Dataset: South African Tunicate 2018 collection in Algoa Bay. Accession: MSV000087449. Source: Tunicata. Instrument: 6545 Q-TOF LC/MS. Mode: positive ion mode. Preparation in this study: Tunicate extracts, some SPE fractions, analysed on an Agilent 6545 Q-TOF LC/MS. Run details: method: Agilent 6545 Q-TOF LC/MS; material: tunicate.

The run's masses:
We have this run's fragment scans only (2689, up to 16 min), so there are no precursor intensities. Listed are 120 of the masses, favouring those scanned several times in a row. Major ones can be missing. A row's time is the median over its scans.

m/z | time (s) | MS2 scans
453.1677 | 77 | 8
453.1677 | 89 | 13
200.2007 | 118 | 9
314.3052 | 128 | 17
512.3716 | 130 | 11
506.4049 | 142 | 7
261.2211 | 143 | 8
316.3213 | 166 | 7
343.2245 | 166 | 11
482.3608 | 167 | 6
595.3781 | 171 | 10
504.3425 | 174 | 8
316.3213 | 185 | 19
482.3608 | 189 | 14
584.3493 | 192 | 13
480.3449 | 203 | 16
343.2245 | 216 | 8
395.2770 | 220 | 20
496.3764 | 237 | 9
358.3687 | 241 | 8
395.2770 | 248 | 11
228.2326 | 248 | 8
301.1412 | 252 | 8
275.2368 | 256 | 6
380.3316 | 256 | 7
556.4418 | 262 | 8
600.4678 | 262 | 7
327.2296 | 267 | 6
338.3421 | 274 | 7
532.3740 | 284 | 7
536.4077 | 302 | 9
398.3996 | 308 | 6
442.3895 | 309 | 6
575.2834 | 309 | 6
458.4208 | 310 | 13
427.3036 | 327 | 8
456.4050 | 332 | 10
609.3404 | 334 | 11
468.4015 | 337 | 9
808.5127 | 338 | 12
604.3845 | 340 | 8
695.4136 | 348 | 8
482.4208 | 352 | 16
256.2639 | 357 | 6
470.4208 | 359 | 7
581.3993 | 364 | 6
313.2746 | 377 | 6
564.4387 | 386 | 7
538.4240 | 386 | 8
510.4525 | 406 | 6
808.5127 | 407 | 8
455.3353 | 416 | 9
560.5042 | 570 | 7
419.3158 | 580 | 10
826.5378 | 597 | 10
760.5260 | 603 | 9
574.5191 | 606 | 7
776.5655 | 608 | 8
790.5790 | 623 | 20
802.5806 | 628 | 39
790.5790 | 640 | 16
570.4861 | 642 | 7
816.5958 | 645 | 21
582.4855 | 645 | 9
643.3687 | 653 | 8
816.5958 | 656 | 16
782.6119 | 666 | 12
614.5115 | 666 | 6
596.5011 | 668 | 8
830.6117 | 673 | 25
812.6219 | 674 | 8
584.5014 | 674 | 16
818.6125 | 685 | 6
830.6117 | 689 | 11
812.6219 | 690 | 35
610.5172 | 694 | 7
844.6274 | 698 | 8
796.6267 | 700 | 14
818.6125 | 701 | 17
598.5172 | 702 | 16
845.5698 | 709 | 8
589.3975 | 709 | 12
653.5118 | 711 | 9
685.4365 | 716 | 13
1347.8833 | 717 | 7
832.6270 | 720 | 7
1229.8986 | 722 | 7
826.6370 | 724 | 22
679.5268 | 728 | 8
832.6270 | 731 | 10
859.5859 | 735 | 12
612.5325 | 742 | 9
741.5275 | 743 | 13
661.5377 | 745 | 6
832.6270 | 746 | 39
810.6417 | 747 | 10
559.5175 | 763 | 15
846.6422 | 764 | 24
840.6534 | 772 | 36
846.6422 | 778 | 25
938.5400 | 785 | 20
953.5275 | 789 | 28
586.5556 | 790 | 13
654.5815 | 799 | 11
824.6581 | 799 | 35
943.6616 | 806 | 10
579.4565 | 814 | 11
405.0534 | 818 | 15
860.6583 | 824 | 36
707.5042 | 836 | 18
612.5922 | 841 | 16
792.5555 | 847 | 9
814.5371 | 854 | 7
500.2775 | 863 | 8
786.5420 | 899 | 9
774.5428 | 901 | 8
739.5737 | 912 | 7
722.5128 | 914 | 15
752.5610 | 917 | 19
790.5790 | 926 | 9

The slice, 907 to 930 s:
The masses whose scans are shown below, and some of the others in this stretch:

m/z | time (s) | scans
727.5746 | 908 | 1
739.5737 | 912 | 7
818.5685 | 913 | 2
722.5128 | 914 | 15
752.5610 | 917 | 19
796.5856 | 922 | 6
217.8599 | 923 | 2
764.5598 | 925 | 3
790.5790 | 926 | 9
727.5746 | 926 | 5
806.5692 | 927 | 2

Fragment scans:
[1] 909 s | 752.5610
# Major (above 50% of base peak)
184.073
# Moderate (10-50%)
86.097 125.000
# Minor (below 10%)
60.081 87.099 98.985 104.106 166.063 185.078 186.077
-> Ion formula C43H79NO7P+; adduct and structure open. Likely class: Glycerophospholipids.
Peaks: 125.000 C2H6O4P+; 86.097 C5H12N+; 60.081 C3H10N+

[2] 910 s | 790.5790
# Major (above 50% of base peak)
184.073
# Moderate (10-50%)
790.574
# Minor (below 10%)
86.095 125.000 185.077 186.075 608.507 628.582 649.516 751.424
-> [M+H]+ of PC O-38:7, C46H80NO7P (rule-based lipid annotation). Sum composition; the individual chains are not resolved.

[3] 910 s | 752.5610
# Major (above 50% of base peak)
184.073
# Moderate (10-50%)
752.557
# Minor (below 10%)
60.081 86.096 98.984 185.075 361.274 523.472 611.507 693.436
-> Ion formula C43H79NO7P+; adduct and structure open.

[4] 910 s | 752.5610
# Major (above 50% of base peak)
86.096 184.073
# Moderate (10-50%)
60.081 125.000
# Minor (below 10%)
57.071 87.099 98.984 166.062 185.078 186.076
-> Ion formula C43H79NO7P+; adduct and structure open. Likely class: Glycerophospholipids.
Peaks: 125.000 C2H6O4P+; 86.096 C5H12N+; 60.081 C3H10N+

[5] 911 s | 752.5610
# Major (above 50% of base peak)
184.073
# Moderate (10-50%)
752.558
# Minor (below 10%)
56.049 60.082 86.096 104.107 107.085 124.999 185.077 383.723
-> Ion formula C43H79NO7P+; adduct and structure open. Likely class: Glycerophospholipids.
Peaks: 752.558 C43H79NO7P+ (precursor); 86.096 C5H12N+

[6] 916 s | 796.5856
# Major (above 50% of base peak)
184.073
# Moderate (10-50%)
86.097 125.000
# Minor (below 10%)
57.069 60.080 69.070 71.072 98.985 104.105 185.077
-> Ion formula C45H83NO8P+; adduct and structure open.
Peaks: 125.000 C2H6O4P+; 86.097 C5H12N+

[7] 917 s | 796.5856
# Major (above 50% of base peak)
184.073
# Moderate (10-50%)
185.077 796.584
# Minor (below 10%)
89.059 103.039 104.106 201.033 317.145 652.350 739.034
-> Ion formula C45H83NO8P+; adduct and structure open.

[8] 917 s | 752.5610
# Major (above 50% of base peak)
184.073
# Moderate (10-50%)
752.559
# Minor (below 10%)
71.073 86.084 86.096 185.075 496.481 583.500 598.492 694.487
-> Formula only (level 4): ion C43H79NO7P+; adduct uncertain.

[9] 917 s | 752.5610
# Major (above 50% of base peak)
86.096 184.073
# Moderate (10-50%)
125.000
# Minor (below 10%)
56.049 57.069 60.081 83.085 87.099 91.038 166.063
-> Ion formula C43H79NO7P+; adduct and structure open.
Peaks: 166.063 C5H13NO3P+; 125.000 C2H6O4P+; 86.096 C5H12N+; 60.081 C3H10N+; 57.069 C4H9+

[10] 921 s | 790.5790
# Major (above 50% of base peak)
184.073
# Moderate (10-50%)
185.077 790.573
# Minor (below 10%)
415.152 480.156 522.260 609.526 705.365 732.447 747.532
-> [M+H]+ of PC O-38:7, C46H80NO7P (rule-based lipid annotation).
Peaks: 790.573 C46H81NO7P+ (precursor); 522.260 C27H41NO7P+

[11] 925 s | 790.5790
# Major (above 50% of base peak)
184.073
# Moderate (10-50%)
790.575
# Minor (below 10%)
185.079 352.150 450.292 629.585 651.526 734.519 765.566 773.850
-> Lipid: PC O-38:7 (C46H80NO7P, [M+H]+).

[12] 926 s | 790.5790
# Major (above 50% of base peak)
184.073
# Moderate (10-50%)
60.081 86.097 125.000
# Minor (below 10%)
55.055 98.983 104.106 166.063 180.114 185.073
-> Lipid: PC O-38:7 (C46H80NO7P, [M+H]+).
Peaks: 166.063 C5H13NO3P+; 125.000 C2H6O4P+; 104.106 C5H14NO+; 86.097 C5H12N+; 60.081 C3H10N+; 55.055 C4H7+

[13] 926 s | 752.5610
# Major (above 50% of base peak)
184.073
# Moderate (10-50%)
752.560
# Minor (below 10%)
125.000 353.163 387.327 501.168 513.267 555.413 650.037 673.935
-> Ion formula C43H79NO7P+; adduct and structure open. Likely class: Glycerophospholipids.

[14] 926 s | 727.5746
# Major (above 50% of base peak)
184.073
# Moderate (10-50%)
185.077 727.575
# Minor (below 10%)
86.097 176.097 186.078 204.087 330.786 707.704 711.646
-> Fragments are those of a sphingomyelin. Mass fits SM 36:3;O2, C41H79N2O6P, as [M+H]+.
Peaks: 727.575 C41H80N2O6P+ (precursor); 86.097 C5H12N+

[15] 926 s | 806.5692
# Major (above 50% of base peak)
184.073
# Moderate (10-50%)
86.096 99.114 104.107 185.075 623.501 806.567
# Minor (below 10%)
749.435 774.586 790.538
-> [M+H]+ of PC 38:6, C46H80NO8P (rule-based lipid annotation).
Peaks: 806.567 C46H81NO8P+ (precursor); 790.538 C45H77NO8P+ (loss of CH4); 104.107 C5H14NO+; 86.096 C5H12N+

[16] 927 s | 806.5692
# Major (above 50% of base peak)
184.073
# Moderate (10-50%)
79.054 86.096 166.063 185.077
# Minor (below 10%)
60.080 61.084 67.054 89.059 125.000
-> Lipid: PC 38:6 (C46H80NO8P, [M+H]+).
Peaks: 166.063 C5H13NO3P+; 125.000 C2H6O4P+; 86.096 C5H12N+; 79.054 C6H7+; 67.054 C5H7+; 60.080 C3H10N+

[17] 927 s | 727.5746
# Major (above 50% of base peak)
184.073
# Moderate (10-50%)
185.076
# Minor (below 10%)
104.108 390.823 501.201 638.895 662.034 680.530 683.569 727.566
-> Lipid: SM 36:3;O2 (C41H79N2O6P, [M+H]+).
Peaks: 104.108 C5H14NO+

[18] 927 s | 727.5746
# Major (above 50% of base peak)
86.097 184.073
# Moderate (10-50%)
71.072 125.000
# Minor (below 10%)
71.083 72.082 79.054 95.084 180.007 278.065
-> SM 36:3;O2, C41H79N2O6P, [M+H]+; sphingomyelin by its class-specific fragments.
Peaks: 125.000 C2H6O4P+; 86.097 C5H12N+; 79.054 C6H7+; 72.082 C4H10N+

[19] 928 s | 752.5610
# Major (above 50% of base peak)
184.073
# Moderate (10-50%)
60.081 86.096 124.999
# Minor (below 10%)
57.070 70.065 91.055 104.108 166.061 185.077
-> C43H79NO7P+; most likely C43H78NO7P as [M+H]+. No structure assigned.
Peaks: 124.999 C2H6O4P+; 104.108 C5H14NO+; 91.055 C7H7+; 86.096 C5H12N+; 60.081 C3H10N+; 57.070 C4H9+

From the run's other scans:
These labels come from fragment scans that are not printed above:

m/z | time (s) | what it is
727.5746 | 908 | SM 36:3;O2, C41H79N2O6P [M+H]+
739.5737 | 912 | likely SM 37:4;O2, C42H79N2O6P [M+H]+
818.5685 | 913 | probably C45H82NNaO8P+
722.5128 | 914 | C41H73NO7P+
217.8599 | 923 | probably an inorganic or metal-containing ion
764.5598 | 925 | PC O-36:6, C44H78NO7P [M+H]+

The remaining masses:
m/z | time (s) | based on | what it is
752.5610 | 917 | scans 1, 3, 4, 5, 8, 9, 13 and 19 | probably C43H78NO7P [M+H]+
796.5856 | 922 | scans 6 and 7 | C45H83NO8P+
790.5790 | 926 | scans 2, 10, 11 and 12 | PC O-38:7, C46H80NO7P [M+H]+
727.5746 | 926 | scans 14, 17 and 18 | SM 36:3;O2, C41H79N2O6P [M+H]+
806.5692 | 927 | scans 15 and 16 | PC 38:6, C46H80NO8P [M+H]+